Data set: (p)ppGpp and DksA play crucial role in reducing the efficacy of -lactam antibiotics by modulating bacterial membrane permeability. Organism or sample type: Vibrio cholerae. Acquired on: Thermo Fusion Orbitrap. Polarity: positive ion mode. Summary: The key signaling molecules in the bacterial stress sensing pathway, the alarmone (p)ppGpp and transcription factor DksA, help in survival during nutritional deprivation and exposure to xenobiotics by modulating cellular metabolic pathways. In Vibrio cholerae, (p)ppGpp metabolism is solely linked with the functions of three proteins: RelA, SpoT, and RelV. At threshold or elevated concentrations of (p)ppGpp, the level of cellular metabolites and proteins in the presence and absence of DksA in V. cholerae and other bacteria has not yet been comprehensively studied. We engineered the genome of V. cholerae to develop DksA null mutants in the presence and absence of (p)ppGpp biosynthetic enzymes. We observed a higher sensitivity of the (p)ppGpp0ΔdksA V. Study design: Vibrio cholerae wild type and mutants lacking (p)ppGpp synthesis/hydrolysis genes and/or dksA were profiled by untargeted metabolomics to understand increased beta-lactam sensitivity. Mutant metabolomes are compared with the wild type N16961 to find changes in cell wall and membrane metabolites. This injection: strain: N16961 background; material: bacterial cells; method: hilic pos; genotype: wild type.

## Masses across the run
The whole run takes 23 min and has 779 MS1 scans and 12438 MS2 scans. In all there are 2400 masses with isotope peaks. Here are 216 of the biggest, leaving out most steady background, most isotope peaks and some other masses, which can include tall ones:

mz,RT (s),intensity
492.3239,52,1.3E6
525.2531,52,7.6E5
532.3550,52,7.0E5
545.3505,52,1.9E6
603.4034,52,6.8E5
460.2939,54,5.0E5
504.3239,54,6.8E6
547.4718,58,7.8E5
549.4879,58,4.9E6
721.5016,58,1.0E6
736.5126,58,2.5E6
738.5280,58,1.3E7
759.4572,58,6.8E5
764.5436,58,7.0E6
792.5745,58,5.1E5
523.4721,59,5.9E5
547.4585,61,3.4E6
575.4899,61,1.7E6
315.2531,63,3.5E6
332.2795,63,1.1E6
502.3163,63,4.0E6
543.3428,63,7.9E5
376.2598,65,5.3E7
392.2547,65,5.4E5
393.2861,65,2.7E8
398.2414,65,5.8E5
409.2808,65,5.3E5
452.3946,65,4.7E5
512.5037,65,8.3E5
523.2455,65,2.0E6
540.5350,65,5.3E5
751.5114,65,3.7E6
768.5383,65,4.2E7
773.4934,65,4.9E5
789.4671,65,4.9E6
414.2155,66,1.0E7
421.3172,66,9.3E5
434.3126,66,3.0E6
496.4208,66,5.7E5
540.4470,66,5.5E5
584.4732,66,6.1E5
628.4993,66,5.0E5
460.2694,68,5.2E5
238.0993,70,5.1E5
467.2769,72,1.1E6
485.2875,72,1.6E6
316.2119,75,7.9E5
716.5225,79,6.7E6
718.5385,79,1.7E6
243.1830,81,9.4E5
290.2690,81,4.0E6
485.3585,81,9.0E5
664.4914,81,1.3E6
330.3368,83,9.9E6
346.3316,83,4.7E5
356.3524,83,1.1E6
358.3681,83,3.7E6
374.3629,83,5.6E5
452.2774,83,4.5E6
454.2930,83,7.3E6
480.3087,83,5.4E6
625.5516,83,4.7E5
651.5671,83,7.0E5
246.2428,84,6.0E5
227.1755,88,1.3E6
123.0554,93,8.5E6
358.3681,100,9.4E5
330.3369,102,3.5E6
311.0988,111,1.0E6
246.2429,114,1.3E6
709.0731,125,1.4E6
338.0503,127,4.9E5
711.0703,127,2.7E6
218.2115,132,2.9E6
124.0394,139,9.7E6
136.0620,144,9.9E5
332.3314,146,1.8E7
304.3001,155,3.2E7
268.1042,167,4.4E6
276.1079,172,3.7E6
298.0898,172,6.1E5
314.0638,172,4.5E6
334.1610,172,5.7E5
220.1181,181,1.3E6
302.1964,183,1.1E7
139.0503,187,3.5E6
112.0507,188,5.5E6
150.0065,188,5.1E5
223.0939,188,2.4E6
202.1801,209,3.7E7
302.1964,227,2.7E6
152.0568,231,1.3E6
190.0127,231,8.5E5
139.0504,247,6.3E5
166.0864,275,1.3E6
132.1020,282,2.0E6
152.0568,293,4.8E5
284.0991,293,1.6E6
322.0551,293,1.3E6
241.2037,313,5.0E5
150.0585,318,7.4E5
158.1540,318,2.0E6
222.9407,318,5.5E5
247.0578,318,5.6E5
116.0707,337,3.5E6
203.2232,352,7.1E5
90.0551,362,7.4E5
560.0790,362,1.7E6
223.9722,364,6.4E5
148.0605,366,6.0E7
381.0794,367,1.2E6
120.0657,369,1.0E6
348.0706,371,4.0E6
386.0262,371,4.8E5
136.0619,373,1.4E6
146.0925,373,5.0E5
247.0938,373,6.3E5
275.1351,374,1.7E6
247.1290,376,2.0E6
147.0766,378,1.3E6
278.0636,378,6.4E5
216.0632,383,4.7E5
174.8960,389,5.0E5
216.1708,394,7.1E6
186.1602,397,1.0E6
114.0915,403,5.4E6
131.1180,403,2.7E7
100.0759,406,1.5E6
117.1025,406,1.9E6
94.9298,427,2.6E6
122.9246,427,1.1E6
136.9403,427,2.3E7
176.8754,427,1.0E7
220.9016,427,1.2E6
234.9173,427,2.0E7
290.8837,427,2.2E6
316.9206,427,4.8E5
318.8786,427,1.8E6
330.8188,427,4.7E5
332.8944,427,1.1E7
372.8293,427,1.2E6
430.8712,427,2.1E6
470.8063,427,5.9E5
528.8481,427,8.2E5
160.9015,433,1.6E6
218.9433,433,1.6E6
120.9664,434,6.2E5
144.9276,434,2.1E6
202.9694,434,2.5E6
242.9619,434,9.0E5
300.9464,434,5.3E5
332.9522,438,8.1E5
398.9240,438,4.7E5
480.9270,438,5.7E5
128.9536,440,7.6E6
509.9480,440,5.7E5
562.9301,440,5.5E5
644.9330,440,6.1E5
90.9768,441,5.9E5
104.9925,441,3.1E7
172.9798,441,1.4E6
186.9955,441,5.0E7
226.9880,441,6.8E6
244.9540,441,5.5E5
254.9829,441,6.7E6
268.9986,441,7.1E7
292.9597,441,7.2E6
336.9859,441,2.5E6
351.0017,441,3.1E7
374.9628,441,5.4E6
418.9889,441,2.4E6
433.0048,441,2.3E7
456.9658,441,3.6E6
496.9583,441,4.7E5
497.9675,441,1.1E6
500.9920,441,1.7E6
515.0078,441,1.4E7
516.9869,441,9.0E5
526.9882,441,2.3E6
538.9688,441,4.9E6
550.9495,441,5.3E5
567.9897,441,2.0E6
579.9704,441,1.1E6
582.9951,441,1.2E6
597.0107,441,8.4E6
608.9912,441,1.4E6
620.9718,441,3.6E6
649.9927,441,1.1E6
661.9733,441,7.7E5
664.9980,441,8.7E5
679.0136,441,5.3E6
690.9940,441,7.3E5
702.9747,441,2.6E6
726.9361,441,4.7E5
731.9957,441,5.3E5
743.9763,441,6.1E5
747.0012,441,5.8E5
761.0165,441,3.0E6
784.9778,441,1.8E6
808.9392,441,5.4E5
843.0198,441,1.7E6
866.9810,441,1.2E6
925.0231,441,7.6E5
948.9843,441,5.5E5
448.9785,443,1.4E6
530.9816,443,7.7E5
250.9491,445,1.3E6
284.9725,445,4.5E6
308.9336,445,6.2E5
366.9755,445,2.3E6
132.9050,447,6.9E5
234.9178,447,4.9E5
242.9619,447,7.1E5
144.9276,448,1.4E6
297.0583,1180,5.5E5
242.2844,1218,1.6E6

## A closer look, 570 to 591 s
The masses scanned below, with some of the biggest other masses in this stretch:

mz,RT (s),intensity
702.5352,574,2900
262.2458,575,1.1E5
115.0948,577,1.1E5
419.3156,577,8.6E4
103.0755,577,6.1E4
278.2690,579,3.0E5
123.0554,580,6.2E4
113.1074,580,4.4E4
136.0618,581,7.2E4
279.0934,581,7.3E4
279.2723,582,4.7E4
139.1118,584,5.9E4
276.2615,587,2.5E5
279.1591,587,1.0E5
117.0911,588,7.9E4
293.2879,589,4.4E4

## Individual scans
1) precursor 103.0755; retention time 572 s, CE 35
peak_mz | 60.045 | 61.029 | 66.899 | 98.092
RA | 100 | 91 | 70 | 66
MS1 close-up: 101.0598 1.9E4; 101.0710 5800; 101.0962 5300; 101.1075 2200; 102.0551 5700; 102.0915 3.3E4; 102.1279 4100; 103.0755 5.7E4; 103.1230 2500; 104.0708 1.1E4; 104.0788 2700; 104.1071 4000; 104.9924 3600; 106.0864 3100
Ion C5H11O2+, likely [M+H]+ of C5H10O2; structure open. Much of the strong signal is not assigned to this ion.

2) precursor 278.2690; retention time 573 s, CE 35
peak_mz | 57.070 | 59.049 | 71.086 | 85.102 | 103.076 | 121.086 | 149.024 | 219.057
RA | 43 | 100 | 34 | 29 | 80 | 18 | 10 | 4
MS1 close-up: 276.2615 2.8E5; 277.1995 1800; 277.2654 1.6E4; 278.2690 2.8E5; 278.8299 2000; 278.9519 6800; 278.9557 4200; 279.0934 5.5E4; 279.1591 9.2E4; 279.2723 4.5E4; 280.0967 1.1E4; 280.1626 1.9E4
Tentatively 1-[2-(2-methoxyethoxy)ethoxy]decane, CCCCCCCCCCOCCOCCOC or a related isomer (C15H32O3, [M+NH4]+). Class: Organooxygen compounds.
Assigned peaks:
  57.070: C4H9+
  59.049: C3H7O+
  71.086: C5H11+
  85.102: C6H13+
  103.076: C5H11O2+
  121.086: C5H13O3+ (C10H23N lost)

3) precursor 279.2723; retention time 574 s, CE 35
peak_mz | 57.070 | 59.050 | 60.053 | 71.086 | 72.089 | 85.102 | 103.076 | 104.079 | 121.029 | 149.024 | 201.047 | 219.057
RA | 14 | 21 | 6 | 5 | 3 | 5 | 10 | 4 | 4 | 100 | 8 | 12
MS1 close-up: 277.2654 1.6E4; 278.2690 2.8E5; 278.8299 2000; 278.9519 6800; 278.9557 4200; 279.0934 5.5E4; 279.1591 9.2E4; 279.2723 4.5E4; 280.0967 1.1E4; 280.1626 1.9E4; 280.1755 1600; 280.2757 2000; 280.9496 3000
Composition C15H36NO3+; not identified further. The selected precursor is its M+1 isotope peak. The spectrum may be mixed.

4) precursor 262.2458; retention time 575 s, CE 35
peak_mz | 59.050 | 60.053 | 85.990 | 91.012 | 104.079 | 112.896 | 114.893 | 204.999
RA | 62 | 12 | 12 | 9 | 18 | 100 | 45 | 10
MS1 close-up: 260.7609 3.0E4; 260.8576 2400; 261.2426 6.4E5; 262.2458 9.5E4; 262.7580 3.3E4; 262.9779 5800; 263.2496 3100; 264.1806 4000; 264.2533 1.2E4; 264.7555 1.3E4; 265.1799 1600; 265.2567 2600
Composition C15H33O3+; not identified further. The selected precursor is its M+1 isotope peak.

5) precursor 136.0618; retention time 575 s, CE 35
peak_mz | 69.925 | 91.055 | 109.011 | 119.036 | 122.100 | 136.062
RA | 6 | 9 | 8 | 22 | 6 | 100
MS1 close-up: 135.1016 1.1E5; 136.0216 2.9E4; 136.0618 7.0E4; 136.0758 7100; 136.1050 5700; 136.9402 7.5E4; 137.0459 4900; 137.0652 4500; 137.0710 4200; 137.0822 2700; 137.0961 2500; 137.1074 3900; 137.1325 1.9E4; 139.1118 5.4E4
Composition C5H6N5+; not identified further.

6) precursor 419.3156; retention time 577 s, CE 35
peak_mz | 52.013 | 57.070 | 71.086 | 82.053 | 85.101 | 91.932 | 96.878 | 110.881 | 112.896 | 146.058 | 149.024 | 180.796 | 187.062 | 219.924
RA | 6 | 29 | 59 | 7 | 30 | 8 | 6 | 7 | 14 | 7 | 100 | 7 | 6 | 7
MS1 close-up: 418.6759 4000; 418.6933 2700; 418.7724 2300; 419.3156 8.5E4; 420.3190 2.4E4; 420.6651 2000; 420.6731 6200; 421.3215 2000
Candidate ion formulas, none certain: C26H43O4+, score 0.83. If right, neutral C26H42O4, [M+H]+. Under C26H43O4+: peaks explained: 149.024 C8H5O3+, 85.101 C6H13+, 71.086 C5H11+, 57.070 C4H9+.

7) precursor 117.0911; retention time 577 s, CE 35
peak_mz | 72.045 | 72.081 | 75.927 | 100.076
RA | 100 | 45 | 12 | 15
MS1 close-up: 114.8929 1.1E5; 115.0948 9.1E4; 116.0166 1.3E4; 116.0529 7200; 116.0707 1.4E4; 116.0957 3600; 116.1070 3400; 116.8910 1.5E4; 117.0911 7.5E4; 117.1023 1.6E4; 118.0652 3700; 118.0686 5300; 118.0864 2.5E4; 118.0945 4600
Composition C6H13O2+; not identified further. Much of the strong signal is not assigned to this ion.

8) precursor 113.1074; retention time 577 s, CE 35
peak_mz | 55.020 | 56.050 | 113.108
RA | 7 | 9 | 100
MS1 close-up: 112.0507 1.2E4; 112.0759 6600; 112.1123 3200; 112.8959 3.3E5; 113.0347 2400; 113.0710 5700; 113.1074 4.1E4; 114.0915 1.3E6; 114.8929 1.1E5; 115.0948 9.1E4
Ion C6H13N2+, likely [M+H]+ of C6H12N2; structure open. This scan alone may not settle the call. The spectrum may be mixed.
Assigned peaks:
  56.050: C3H6N+ (C3H7N lost)
  113.108: C6H13N2+ precursor
Candidates for C6H12N2 [M+H]+, with the chance of each:
  1,4-Diazabicyclo[2.2.2]octane, C1CN2CCN1CC2: 0.33
  something else: 0.67

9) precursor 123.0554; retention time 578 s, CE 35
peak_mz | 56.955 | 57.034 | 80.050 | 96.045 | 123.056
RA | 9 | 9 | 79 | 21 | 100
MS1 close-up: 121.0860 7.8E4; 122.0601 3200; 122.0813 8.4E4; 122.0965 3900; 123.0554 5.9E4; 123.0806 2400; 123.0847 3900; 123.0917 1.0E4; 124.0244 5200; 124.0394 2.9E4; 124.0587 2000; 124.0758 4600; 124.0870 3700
Tentatively Isonicotinamide, NC(=O)c1ccncc1 or a related isomer (C6H6N2O, [M+H]+).
Assigned peaks:
  57.034: C3H5O+ (C3H2N2 lost)
  80.050: C5H6N+ (HNCO lost)
  96.045: C5H6NO+ (HCN lost)
  123.056: C6H7N2O+ precursor

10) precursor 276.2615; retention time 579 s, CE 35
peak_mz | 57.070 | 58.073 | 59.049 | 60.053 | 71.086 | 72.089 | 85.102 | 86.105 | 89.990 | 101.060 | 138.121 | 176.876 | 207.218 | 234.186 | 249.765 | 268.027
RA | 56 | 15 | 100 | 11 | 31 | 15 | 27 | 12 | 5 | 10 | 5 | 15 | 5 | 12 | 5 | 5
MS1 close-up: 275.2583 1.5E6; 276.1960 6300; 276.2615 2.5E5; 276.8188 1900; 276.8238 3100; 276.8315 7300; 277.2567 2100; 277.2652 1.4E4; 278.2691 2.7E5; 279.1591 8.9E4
Ion C16H35O3+, likely [M+H]+ of C16H34O3; structure open. The selected precursor is its M+1 isotope peak.

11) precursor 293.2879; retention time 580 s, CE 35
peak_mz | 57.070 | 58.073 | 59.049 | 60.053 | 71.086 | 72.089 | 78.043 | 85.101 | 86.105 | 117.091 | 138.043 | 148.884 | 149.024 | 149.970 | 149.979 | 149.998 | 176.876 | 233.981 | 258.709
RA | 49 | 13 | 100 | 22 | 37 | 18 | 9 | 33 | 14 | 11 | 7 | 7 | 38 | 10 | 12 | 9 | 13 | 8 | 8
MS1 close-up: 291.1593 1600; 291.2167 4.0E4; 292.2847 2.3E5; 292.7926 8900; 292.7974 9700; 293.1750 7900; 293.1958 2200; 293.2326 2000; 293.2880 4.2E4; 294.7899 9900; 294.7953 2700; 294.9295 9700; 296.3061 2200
Ion C16H38NO3+, likely [M+NH4]+ of C16H34O3; structure open. The selected precursor is its M+1 isotope peak.

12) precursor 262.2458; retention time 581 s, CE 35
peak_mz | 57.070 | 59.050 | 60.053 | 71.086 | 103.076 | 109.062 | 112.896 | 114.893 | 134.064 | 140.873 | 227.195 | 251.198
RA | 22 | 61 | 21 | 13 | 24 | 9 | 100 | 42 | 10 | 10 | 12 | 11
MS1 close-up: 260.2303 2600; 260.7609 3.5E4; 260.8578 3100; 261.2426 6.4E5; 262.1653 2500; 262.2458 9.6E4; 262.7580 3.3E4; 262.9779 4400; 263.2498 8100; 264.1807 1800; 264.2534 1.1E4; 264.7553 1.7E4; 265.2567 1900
Composition C15H33O3+; not identified further. The selected precursor is its M+1 isotope peak.

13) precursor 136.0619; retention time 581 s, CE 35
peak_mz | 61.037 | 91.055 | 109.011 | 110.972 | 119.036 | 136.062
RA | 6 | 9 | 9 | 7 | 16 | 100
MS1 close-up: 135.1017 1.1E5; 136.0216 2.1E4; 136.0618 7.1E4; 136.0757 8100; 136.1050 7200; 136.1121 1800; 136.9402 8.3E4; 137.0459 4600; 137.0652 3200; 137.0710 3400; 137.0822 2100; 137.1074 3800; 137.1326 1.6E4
Composition C5H6N5+; not identified further.

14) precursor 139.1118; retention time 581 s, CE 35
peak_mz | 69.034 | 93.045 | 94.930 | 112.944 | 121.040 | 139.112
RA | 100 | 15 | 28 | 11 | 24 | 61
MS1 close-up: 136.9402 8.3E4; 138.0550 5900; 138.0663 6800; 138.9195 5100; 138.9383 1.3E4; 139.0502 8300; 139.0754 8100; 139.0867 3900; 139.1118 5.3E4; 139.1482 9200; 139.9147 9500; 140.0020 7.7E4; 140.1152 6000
Ion C9H15O+, likely [M+H]+ of C9H14O; structure open.
Assigned peaks:
  69.034: C4H5O+ (C5H10 lost)
  139.112: C9H15O+ precursor
Candidates for C9H14O [M+H]+, with the chance of each:
  Isophorone, CC1=CC(=O)CC(C)(C)C1: 0.26
  nona-2,8-dien-4-one, C=CCCCC(=O)C=CC: 0.08
  2-pentylfuran, CCCCCc1ccco1: 0.08
  something else: 0.58

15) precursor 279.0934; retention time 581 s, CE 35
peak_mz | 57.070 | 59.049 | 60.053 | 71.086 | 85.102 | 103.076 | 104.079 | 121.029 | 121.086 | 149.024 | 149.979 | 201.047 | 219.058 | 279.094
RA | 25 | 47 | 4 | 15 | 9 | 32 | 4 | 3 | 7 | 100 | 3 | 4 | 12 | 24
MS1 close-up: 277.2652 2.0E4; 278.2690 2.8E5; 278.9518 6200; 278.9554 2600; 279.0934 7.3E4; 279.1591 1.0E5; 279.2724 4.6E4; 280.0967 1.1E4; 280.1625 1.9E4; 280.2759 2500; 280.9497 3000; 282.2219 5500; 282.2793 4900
Ion formula probably C18H16OP+. Much of the strong signal is not assigned to this ion. The spectrum may be mixed.

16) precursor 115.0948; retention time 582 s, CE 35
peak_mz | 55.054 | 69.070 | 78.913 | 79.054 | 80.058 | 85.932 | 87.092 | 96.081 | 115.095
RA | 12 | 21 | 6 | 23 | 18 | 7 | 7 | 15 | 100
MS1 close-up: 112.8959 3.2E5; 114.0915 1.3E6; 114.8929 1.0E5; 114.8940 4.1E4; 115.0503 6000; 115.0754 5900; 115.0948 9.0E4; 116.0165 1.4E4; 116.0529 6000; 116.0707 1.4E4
Tentatively Caprolactam, OC1=NCCCCC1 (C6H11NO, [M+H]+). The selected precursor is its M+1 isotope peak. The spectrum may be mixed.

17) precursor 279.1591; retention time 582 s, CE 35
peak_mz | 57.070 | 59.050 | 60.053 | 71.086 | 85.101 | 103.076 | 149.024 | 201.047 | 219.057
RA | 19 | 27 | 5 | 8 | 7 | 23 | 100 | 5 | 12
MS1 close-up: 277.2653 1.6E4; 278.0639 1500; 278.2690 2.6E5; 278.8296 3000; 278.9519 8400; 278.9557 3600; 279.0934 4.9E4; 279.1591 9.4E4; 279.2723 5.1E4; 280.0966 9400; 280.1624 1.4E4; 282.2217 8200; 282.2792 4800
Ion C16H23O4+, likely [M+H]+ of C16H22O4; structure open. Class: Benzene and substituted derivatives. The spectrum may be mixed.
Assigned peaks:
  57.070: C4H9+
  59.050: C3H7O+
  71.086: C5H11+
  85.101: C6H13+ (C10H10O4 lost)
  103.076: C5H11O2+ (C11H12O2 lost)
  149.024: C8H5O3+ (C8H18O lost)
Candidates for C16H22O4 [M+H]+, with the chance of each:
  Octyl hydrogen phthalate, CCCCCCCCOC(=O)c1ccccc1C(=O)O: 0.15
  Diisobutyl phthalate, CC(C)COC(=O)c1ccccc1C(=O)OCC(C)C: 0.05
  Dibutyl phthalate, CCCCOC(=O)c1ccccc1C(=O)OCCCC: 0.04
  something else: 0.76

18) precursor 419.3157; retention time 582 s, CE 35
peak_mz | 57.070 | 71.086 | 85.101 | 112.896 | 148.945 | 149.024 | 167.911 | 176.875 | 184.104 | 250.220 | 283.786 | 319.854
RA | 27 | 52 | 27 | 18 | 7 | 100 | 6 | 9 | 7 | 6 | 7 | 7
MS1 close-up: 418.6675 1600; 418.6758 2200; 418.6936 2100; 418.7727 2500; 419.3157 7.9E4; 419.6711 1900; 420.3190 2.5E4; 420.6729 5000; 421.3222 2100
Candidate ion formulas, none certain: C26H43O4+, score 0.79. If right, neutral C26H42O4, [M+H]+. Under C26H43O4+: fragment formulas: 149.024 C8H5O3+, 85.101 C6H13+, 71.086 C5H11+, 57.070 C4H9+. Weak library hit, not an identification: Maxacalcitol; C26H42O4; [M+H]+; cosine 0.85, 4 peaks.

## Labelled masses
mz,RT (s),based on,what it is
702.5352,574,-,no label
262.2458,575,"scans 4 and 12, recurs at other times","perhaps an isotope peak of C15H33O3+ (perhaps background, or a peak's tail)"
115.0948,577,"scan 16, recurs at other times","perhaps an isotope peak of C6H12NO+ (perhaps background, or a peak's tail)"
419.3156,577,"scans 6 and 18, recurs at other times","no label (perhaps background, or a peak's tail)"
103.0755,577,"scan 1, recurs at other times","probably C5H10O2 [M+H]+ (the spectrum may be mixed) (perhaps background, or a peak's tail)"
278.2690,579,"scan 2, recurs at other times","tentatively 1-[2-(2-methoxyethoxy)ethoxy]decane or an isomer, C15H32O3 [M+NH4]+, usually a lab contaminant (perhaps background, or a peak's tail)"
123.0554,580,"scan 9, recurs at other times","tentatively Isonicotinamide or an isomer, C6H6N2O [M+H]+ (perhaps background, or a peak's tail)"
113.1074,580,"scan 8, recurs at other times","probably C6H12N2 [M+H]+ (the spectrum may be mixed) (perhaps background, or a peak's tail)"
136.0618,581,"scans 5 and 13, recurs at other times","probably C5H6N5+ (perhaps background, or a peak's tail)"
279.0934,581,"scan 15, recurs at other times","tentatively C18H16OP+ (the spectrum may be mixed) (perhaps background, or a peak's tail)"
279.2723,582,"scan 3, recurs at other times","perhaps an isotope peak of C15H36NO3+ (perhaps background, or a peak's tail)"
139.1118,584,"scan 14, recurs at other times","probably C9H14O [M+H]+ (perhaps background, or a peak's tail)"
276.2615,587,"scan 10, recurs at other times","perhaps an isotope peak of C16H35O3+ (perhaps background, or a peak's tail)"
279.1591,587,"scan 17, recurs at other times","probably C16H22O4 [M+H]+ (the spectrum may be mixed) (perhaps background, or a peak's tail)"
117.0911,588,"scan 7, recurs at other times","probably C6H13O2+ (the spectrum may be mixed) (perhaps background, or a peak's tail)"
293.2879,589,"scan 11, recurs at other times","perhaps an isotope peak of C16H38NO3+ (perhaps background, or a peak's tail)"